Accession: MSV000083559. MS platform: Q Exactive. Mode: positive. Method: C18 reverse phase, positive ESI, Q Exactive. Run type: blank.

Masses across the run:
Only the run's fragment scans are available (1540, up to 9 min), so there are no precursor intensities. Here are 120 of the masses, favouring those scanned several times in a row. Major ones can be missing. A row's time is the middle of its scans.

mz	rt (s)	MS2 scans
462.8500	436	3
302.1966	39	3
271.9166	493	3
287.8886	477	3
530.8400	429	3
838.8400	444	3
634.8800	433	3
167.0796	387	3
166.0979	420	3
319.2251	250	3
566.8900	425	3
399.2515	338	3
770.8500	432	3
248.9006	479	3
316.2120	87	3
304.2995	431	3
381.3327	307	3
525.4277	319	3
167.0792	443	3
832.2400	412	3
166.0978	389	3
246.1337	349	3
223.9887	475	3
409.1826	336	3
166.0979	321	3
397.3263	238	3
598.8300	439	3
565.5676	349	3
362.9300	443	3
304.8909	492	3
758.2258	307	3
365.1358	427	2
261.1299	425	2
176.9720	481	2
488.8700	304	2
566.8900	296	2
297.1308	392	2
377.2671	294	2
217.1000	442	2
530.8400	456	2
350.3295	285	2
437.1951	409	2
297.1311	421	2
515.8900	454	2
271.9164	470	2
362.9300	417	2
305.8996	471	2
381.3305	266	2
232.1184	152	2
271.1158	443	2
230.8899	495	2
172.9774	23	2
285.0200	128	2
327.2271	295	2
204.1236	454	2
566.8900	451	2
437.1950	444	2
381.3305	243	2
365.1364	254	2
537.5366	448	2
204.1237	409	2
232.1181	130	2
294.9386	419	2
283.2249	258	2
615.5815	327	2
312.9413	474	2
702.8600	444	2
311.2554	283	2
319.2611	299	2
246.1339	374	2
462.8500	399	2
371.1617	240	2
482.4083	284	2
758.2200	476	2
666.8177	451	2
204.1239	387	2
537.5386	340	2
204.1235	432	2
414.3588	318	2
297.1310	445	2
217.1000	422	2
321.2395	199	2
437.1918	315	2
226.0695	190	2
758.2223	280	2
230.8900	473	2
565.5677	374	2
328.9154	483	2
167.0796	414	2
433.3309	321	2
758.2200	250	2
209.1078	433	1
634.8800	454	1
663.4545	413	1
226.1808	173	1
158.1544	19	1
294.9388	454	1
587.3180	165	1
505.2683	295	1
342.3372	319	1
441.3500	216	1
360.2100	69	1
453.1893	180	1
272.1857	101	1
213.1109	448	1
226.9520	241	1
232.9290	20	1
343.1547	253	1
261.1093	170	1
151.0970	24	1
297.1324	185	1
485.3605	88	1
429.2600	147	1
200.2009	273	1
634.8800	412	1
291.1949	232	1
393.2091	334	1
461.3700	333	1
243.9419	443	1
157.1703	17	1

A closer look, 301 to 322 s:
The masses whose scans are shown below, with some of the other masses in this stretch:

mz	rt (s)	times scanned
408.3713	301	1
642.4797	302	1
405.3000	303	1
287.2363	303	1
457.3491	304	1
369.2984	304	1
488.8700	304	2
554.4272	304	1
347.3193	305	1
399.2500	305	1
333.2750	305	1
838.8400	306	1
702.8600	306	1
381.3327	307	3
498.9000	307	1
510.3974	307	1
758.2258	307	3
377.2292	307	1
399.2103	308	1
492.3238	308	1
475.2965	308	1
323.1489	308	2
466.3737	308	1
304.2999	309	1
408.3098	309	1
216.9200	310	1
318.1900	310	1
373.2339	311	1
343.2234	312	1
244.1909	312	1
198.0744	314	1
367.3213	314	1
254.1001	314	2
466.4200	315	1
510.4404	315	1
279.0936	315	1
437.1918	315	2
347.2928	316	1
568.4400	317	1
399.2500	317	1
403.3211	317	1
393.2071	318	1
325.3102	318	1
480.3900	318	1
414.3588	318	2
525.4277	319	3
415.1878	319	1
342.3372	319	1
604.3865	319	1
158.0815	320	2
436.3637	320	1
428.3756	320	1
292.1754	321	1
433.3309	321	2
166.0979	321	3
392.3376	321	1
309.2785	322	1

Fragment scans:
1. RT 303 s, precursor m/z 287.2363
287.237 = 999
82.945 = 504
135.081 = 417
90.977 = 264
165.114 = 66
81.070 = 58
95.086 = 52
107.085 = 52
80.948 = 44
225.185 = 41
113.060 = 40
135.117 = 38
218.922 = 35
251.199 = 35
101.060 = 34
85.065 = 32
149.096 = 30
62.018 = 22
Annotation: Likely formula C20H30O ([M+H]+, ion C20H31O+).

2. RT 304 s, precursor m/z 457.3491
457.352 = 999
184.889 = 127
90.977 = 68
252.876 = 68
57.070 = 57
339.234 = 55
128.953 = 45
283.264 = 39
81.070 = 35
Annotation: Tentative composition C24H50NaO6+. This ion alone may not settle the call.

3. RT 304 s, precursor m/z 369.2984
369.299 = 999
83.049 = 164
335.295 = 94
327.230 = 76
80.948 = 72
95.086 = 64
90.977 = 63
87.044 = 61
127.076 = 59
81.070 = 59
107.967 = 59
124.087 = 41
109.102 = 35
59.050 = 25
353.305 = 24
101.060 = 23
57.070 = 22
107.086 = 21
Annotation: Tentative composition C22H41O4+. A better scan would help confirm this.
Fragment ions:
- m/z 369.299 C22H41O4+ precursor
- m/z 127.076 C7H11O2+
- m/z 109.102 C8H13+
- m/z 107.086 C8H11+
- m/z 101.060 C5H9O2+
- m/z 95.086 C7H11+
- m/z 87.044 C4H7O2+
- m/z 83.049 C5H7O+
- m/z 81.070 C6H9+
- m/z 59.050 C3H7O+
- m/z 57.070 C4H9+

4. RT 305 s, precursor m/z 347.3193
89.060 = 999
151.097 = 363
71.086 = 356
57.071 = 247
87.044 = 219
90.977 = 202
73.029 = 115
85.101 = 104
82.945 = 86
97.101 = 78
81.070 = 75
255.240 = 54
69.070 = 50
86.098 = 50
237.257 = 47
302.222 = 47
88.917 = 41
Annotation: Small ions: 97.101 C7H13+, 89.060 C4H9O2+, 87.044 C4H7O2+, 85.101 C6H13+, 81.070 C6H9+, 73.029 C3H5O2+, 71.086 C5H11+, 69.070 C5H9+, 57.071 C4H9+. Commonly read as 89.060 (polyethylene glycol unit), though other structures fit.

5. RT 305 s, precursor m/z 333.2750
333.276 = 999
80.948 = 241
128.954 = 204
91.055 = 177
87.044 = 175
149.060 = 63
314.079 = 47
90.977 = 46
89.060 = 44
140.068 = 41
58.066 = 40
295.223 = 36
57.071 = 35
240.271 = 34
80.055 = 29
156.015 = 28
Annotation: Small ions: 91.055 C7H7+, 89.060 C4H9O2+, 87.044 C4H7O2+, 58.066 C3H8N+, 57.071 C4H9+. Commonly read as 91.055 (benzyl or tropylium), 89.060 (polyethylene glycol unit), though other structures fit.

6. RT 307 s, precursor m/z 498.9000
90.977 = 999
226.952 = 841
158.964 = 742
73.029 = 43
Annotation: Reads as salt cluster ion.

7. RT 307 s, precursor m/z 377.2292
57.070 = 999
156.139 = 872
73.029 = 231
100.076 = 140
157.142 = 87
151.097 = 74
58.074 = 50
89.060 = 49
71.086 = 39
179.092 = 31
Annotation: Tentative composition C29H29+. Possibly formed in the source. Much of the strong signal is not assigned to this ion.

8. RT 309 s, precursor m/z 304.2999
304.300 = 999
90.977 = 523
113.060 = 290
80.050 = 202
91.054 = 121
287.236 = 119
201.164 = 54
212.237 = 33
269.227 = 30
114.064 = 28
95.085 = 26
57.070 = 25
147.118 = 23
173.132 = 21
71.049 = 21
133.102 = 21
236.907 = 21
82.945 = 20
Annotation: Composition C21H38N+; not identified further. A better scan would help confirm this.

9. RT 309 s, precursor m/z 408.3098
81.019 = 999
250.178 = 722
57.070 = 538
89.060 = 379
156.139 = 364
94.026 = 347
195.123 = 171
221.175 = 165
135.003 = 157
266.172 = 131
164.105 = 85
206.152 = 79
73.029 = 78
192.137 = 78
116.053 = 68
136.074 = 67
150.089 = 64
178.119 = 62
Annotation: Small ions: 156.139 C9H18NO+, 89.060 C4H9O2+, 73.029 C3H5O2+, 57.070 C4H9+. Commonly read as 89.060 (polyethylene glycol unit), though other structures fit.

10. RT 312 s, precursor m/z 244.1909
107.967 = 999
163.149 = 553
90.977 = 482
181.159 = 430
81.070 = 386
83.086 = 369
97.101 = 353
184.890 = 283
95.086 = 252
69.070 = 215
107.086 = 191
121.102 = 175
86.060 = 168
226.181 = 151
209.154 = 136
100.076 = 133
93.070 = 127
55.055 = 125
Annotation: Likely formula C13H25NO3 ([M+H]+, ion C13H26NO3+).
Fragment ions:
- m/z 226.181 C13H24NO2+ (H2O lost)
- m/z 209.154 C13H21O2+ (H2O + NH3 lost)
- m/z 181.159 C12H21O+ (CH5NO2 lost)
- m/z 163.149 C12H19+
- m/z 121.102 C9H13+
- m/z 107.086 C8H11+
- m/z 100.076 C5H10NO+
- m/z 97.101 C7H13+
- m/z 95.086 C7H11+
- m/z 93.070 C7H9+
- m/z 86.060 C4H8NO+
- m/z 83.086 C6H11+
- m/z 81.070 C6H9+
- m/z 69.070 C5H9+
- m/z 55.055 C4H7+
Ranked candidates for C13H25NO3 [M+H]+:
- 13-amino-13-oxotridecanoic acid, NC(=O)CCCCCCCCCCCC(=O)O (in silico) (12%)
- none of these (88%)

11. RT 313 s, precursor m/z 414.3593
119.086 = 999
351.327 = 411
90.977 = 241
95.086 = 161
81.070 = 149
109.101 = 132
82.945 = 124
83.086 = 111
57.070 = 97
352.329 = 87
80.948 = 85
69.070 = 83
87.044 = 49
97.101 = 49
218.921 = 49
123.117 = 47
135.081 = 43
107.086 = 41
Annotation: Candidate ion formulas, none certain: C24H48NO4+ 0.42. Small ions: 119.086 C9H11+, 109.101 C8H13+, 95.086 C7H11+, 83.086 C6H11+, 81.070 C6H9+, 69.070 C5H9+, 57.070 C4H9+.

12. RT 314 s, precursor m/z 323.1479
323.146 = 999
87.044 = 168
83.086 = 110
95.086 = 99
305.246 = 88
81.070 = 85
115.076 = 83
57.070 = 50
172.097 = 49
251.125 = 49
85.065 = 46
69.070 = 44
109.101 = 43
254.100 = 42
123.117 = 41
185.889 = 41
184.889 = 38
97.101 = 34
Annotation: Tentative composition C15H24NaO6+. A better scan would help confirm this.
Fragment ions:
- m/z 323.146 C15H24NaO6+ precursor
- m/z 251.125 C12H20NaO4+ (C3H4O2 lost)
- m/z 123.117 C9H15+
- m/z 115.076 C6H11O2+
- m/z 109.101 C8H13+
- m/z 97.101 C7H13+
- m/z 95.086 C7H11+
- m/z 87.044 C4H7O2+
- m/z 85.065 C5H9O+
- m/z 83.086 C6H11+
- m/z 81.070 C6H9+
- m/z 69.070 C5H9+
- m/z 57.070 C4H9+

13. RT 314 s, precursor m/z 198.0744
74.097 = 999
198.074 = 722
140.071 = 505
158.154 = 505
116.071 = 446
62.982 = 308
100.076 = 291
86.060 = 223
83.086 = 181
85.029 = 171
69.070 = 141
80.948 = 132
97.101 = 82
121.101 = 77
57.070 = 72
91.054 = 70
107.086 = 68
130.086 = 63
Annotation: Small ions: 140.071 C7H10NO2+, 130.086 C6H12NO2+, 116.071 C5H10NO2+, 91.054 C7H7+, 86.060 C4H8NO+, 85.029 C4H5O2+, 83.086 C6H11+, 74.097 C4H12N+, 69.070 C5H9+, 57.070 C4H9+.

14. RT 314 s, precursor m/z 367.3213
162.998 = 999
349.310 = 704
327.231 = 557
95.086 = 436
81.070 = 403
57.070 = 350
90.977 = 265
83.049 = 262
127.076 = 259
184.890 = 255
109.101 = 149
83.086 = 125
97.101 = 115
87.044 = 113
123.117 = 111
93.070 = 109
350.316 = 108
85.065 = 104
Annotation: Likely formula C23H42O3 ([M+H]+, ion C23H43O3+).
Fragment ions:
- m/z 349.310 C23H41O2+ (H2O lost)
- m/z 127.076 C7H11O2+
- m/z 123.117 C9H15+
- m/z 109.101 C8H13+
- m/z 97.101 C7H13+
- m/z 95.086 C7H11+
- m/z 93.070 C7H9+
- m/z 87.044 C4H7O2+
- m/z 85.065 C5H9O+
- m/z 83.086 C6H11+
- m/z 83.049 C5H7O+
- m/z 81.070 C6H9+
- m/z 57.070 C4H9+

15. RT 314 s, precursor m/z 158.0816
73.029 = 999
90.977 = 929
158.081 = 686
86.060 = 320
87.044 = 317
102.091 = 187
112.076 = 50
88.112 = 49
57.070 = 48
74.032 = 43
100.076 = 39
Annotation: Tentative composition C7H12NO3+.
Fragment ions:
- m/z 158.081 C7H12NO3+ precursor
- m/z 112.076 C6H10NO+ (CH2O2 lost)
- m/z 102.091 C5H12NO+ (C2O2 lost)
- m/z 87.044 C4H7O2+ (C3H5NO lost)
- m/z 86.060 C4H8NO+ (C3H4O2 lost)
- m/z 73.029 C3H5O2+ (C4H7NO lost)
- m/z 57.070 C4H9+

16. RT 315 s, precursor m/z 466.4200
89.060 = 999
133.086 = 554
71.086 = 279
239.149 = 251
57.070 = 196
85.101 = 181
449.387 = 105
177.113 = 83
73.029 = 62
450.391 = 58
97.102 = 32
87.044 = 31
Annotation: Small ions: 133.086 C6H13O3+, 89.060 C4H9O2+, 85.101 C6H13+, 73.029 C3H5O2+, 71.086 C5H11+, 57.070 C4H9+. Commonly read as 133.086 (polyethylene glycol unit), 89.060 (polyethylene glycol unit), though other structures fit.

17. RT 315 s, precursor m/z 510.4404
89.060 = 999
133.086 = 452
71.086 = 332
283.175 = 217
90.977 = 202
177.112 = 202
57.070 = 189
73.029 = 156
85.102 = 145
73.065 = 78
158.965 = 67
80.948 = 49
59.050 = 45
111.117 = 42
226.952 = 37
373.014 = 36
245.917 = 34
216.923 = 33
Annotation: [M+NH4]+ of C27H56O7; a weak lead is CCCCCCCCCCCCCCCOCCOCCOCCOCCOCCOCCO or something close to it. Class: Organooxygen compounds.
Fragment ions:
- m/z 283.175 C12H27O7+
- m/z 111.117 C8H15+
- m/z 85.102 C6H13+
- m/z 73.065 C4H9O+
- m/z 73.029 C3H5O2+
- m/z 71.086 C5H11+
- m/z 59.050 C3H7O+
- m/z 57.070 C4H9+

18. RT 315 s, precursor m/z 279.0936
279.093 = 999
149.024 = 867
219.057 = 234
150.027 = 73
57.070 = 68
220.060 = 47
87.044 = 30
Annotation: Tentative composition C18H16OP+. Much of the strong signal is not assigned to this ion.

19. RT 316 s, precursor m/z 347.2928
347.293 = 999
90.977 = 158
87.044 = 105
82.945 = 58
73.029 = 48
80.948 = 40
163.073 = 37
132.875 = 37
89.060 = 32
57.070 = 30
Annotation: Composition C21H40NaO2+; not identified further. This ion alone may not settle the call.

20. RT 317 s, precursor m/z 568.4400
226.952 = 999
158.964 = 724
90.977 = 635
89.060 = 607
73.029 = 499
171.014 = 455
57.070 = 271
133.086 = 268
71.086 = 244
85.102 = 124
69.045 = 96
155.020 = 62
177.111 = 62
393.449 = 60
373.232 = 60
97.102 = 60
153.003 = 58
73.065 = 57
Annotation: Tentative composition C29H62NO9+.
Fragment ions:
- m/z 133.086 C6H13O3+
- m/z 97.102 C7H13+
- m/z 89.060 C4H9O2+
- m/z 85.102 C6H13+
- m/z 73.065 C4H9O+
- m/z 73.029 C3H5O2+
- m/z 71.086 C5H11+
- m/z 57.070 C4H9+

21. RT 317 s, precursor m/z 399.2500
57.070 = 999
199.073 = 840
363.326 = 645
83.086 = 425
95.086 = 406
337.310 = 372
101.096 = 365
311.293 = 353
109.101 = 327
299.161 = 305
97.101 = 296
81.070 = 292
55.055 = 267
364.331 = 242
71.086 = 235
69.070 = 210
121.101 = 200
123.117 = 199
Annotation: [M+H]+ of C18H39O7P, probably Tri(butoxyethyl)phosphate, CCCCOCCOP(=O)(OCCOCCCC)OCCOCCCC.
Fragment ions:
- m/z 299.161 C12H28O6P+ from *OP(=O)(OCCOCCCC)OCCOCCCC
- m/z 199.073 C6H16O5P+
- m/z 123.117 C9H15+
- m/z 121.101 C9H13+
- m/z 109.101 C8H13+
- m/z 101.096 C6H13O+ from *CCOCCCC
- m/z 97.101 C7H13+
- m/z 95.086 C7H11+
- m/z 83.086 C6H11+
- m/z 81.070 C6H9+
- m/z 71.086 C5H11+
- m/z 69.070 C5H9+
- m/z 57.070 C4H9+ from *CCCC
- m/z 55.055 C4H7+
Ranked candidates for C18H39O7P [M+H]+:
- Tri(butoxyethyl)phosphate, CCCCOCCOP(=O)(OCCOCCCC)OCCOCCCC (83%)
- none of these (17%)

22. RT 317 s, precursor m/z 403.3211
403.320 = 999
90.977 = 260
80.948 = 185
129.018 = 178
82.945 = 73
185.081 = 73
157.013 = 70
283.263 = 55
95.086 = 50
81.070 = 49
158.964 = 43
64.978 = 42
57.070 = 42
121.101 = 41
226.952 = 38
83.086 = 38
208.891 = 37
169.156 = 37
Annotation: Small ions: 121.101 C9H13+, 95.086 C7H11+, 83.086 C6H11+, 81.070 C6H9+, 57.070 C4H9+.

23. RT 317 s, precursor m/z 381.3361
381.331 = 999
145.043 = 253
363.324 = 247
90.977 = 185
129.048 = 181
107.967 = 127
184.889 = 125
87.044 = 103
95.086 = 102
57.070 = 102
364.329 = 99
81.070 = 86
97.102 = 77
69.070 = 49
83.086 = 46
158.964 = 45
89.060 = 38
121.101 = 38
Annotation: Small ions: 121.101 C9H13+, 97.102 C7H13+, 95.086 C7H11+, 89.060 C4H9O2+, 87.044 C4H7O2+, 83.086 C6H11+, 81.070 C6H9+, 69.070 C5H9+, 57.070 C4H9+. Commonly read as 89.060 (polyethylene glycol unit), though other structures fit.

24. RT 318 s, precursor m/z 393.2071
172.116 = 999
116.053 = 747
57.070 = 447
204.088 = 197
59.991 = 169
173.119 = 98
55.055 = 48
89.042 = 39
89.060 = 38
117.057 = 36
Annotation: Likely formula C18H36N2OS3 ([M+H]+, ion C18H37N2OS3+).
Fragment ions:
- m/z 204.088 C9H18NS2+
- m/z 172.116 C9H18NS+
- m/z 116.053 C5H10NS+
- m/z 59.991 CH2NS+
- m/z 57.070 C4H9+
- m/z 55.055 C4H7+
Ranked candidates for C18H36N2OS3 [M+H]+:
- CCCCN(CCCC)C(=O)SSC(=S)N(CCCC)CCCC (in silico) (16%)
- CCCCN(CCCC)C(=S)S(=O)C(=S)N(CCCC)CCCC (in silico) (3%)
- none of these (81%)

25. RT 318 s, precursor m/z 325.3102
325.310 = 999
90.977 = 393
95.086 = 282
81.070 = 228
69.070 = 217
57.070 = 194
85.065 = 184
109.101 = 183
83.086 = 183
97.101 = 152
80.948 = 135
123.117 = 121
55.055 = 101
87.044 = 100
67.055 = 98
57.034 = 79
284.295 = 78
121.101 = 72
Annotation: Composition C21H41O2+; not identified further. Class: Fatty Acyls.
Fragment ions:
- m/z 325.310 C21H41O2+ precursor
- m/z 123.117 C9H15+
- m/z 121.101 C9H13+
- m/z 109.101 C8H13+
- m/z 97.101 C7H13+
- m/z 95.086 C7H11+
- m/z 87.044 C4H7O2+
- m/z 85.065 C5H9O+
- m/z 83.086 C6H11+
- m/z 81.070 C6H9+
- m/z 69.070 C5H9+
- m/z 67.055 C5H7+
- m/z 57.070 C4H9+
- m/z 57.034 C3H5O+
- m/z 55.055 C4H7+

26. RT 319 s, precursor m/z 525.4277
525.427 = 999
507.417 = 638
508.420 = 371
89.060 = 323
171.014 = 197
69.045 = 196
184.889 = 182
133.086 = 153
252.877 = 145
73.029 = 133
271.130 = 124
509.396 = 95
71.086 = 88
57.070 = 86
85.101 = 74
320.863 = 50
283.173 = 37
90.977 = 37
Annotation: Losses from the precursor: H2O to 507.417. Small ions: 89.060 C4H9O2+, 85.101 C6H13+, 73.029 C3H5O2+, 71.086 C5H11+, 69.045 C3H5N2+, 57.070 C4H9+. Commonly read as 89.060 (polyethylene glycol unit), though other structures fit.

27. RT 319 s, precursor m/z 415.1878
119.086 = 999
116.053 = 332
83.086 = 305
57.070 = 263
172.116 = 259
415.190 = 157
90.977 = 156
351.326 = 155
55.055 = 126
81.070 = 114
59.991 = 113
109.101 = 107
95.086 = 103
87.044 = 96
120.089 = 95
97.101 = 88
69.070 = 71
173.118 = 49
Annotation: Elutes with scan 24, and together they fit one molecule, C18H36N2OS3, as [M+H]+ there and [M+Na]+ here. That would make the ion C18H36N2NaOS3+.
Fragment ions:
- m/z 415.190 C18H36N2NaOS3+ precursor
- m/z 172.116 C9H18NS+
- m/z 119.086 C9H11+
- m/z 116.053 C5H10NS+
- m/z 109.101 C8H13+
- m/z 97.101 C7H13+
- m/z 95.086 C7H11+
- m/z 83.086 C6H11+
- m/z 81.070 C6H9+
- m/z 69.070 C5H9+
- m/z 59.991 CH2NS+
- m/z 57.070 C4H9+
- m/z 55.055 C4H7+

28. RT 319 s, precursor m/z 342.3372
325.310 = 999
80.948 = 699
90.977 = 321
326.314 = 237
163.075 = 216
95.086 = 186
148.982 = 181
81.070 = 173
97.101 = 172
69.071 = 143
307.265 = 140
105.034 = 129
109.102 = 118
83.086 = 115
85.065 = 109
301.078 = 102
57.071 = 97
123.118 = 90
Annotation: Composition C21H44NO2+; not identified further.

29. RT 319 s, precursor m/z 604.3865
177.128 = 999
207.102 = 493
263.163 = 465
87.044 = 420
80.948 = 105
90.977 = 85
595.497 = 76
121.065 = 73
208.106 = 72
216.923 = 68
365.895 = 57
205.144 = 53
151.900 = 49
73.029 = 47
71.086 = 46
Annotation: [M+NH4]+ of C34H50O8, probably Cc1cc(CCC(=O)OCCOCCOCCOC(=O)CCc2cc(C)c(O)c(C(C)(C)C)c2)cc(C(C)(C)C)c1O. Class: Benzene and substituted derivatives.
Fragment ions:
- m/z 263.163 C16H23O3+ from *CCOC(=O)CCc1cc(C)c(O)c(C(C)(C)C)c1
- m/z 207.102 C12H15O3+
- m/z 205.144 C10H21O4+
- m/z 177.128 C12H17O+ from *Cc1cc(C)c(O)c(C(C)(C)C)c1
- m/z 121.065 C8H9O+
- m/z 87.044 C4H7O2+
- m/z 73.029 C3H5O2+
- m/z 71.086 C5H11+
Ranked candidates for C34H50O8 [M+NH4]+:
- Cc1cc(CCC(=O)OCCOCCOCCOC(=O)CCc2cc(C)c(O)c(C(C)(C)C)c2)cc(C(C)(C)C)c1O (82%)
- none of these (18%)

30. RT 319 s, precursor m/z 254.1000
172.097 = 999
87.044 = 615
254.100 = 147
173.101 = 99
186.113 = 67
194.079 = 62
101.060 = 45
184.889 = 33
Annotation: [M+Na]+ of C10H17NO5; best candidate, uncertain: 2-[acetyl(2-acetyloxyethyl)amino]ethyl acetate, CC(=O)OCCN(CCOC(C)=O)C(C)=O. Class: Carboxylic acids and derivatives.
Fragment ions:
- m/z 254.100 C10H17NNaO5+ precursor
- m/z 194.079 C8H13NNaO3+ (C2H4O2 lost)
- m/z 186.113 C9H16NO3+ (CHNaO2 lost)
- m/z 172.097 C8H14NO3+ (C2H3NaO2 lost)
- m/z 101.060 C5H9O2+
- m/z 87.044 C4H7O2+
Ranked candidates for C10H17NO5 [M+Na]+:
- 2-[acetyl(2-acetyloxyethyl)amino]ethyl acetate, CC(=O)OCCN(CCOC(C)=O)C(C)=O (65%)
- none of these (35%)

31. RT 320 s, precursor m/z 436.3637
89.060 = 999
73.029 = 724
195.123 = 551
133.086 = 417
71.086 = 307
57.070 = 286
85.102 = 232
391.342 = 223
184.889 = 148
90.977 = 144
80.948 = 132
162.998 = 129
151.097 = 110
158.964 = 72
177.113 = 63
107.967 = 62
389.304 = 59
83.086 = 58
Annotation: Likely formula C23H46O6 ([M+NH4]+, ion C23H50NO6+). Class: Carboxylic acids and derivatives.
Fragment ions:
- m/z 391.342 C22H47O5+ (CH3NO lost)
- m/z 195.123 C8H19O5+
- m/z 151.097 C6H15O4+
- m/z 85.102 C6H13+
- m/z 83.086 C6H11+
- m/z 73.029 C3H5O2+
- m/z 71.086 C5H11+
- m/z 57.070 C4H9+
Ranked candidates for C23H46O6 [M+NH4]+:
- CCCCCCCCCCCCCCOCCOCCOCCOCCOC=O (in silico) (21%)
- none of these (79%)

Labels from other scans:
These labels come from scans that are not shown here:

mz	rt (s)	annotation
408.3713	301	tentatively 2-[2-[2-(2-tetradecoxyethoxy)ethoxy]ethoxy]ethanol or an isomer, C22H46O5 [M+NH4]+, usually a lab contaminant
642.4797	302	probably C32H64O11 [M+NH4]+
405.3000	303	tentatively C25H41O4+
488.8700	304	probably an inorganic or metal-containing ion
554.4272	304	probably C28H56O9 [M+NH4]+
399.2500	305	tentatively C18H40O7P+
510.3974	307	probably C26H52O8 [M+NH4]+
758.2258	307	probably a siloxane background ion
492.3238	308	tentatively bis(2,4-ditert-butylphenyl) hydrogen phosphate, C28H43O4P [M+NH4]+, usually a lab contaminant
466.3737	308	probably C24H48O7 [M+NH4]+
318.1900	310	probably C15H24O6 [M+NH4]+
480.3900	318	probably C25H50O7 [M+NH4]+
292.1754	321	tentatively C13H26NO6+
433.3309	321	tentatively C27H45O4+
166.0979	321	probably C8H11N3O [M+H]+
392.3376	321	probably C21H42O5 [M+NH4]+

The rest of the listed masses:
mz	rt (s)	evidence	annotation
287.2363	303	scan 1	probably C20H30O [M+H]+
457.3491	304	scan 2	tentatively C24H50NaO6+
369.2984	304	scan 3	tentatively C22H41O4+
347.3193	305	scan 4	unlabelled
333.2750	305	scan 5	unlabelled
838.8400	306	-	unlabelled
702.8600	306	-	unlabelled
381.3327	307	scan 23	unlabelled
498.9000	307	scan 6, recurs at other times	probably a salt cluster ion (perhaps background, or a peak's tail)
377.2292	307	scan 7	tentatively C29H29+ (the spectrum may be mixed)
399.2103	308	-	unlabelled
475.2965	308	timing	probably [M+H]+ of the molecule that gives 492.3238 (C28H43O4P), usually a lab contaminant
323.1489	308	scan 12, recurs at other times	tentatively C15H24NaO6+ (perhaps background, or a peak's tail)
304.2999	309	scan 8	probably C21H38N+
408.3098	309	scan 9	unlabelled
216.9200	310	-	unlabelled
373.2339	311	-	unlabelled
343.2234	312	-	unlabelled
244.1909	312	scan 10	probably C13H25NO3 [M+H]+
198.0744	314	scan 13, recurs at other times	unlabelled (perhaps background, or a peak's tail)
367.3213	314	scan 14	probably C23H42O3 [M+H]+
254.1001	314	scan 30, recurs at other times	tentatively 2-[acetyl(2-acetyloxyethyl)amino]ethyl acetate, C10H17NO5 [M+Na]+, usually a lab contaminant (perhaps background, or a peak's tail)
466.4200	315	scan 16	unlabelled
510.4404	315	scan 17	tentatively CCCCCCCCCCCCCCCOCCOCCOCCOCCOCCOCCO or an isomer, C27H56O7 [M+NH4]+, usually a lab contaminant
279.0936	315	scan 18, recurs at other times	tentatively C18H16OP+ (the spectrum may be mixed) (perhaps background, or a peak's tail)
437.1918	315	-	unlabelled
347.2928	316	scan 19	probably C21H40NaO2+
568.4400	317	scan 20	tentatively C29H62NO9+
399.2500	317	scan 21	likely Tri(butoxyethyl)phosphate, C18H39O7P [M+H]+, usually a lab contaminant
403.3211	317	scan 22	unlabelled
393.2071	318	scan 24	probably C18H36N2OS3 [M+H]+
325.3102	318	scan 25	C21H41O2+
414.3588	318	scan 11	unlabelled
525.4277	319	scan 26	unlabelled
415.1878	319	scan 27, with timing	probably [M+Na]+ of the molecule that gives 393.2071 (C18H36N2OS3)
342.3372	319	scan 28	probably C21H44NO2+
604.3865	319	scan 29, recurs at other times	likely Cc1cc(CCC(=O)OCCOCCOCCOC(=O)CCc2cc(C)c(O)c(C(C)(C)C)c2)cc(C(C)(C)C)c1O, C34H50O8 [M+NH4]+, usually a lab contaminant (perhaps background, or a peak's tail)
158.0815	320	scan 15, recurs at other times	tentatively C7H12NO3+ (perhaps background, or a peak's tail)
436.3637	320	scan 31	probably C23H46O6 [M+NH4]+
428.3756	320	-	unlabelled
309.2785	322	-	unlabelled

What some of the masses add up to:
- At 308 s, 2 masses probably come from one molecule, tentatively bis(2,4-ditert-butylphenyl) hydrogen phosphate (C28H43O4P), usually a lab contaminant: 492.3238 [M+NH4]+ and 475.2965 [M+H]+.
- At 318 s, 2 masses probably come from one molecule, C18H36N2OS3: 393.2071 [M+H]+ and 415.1878 [M+Na]+.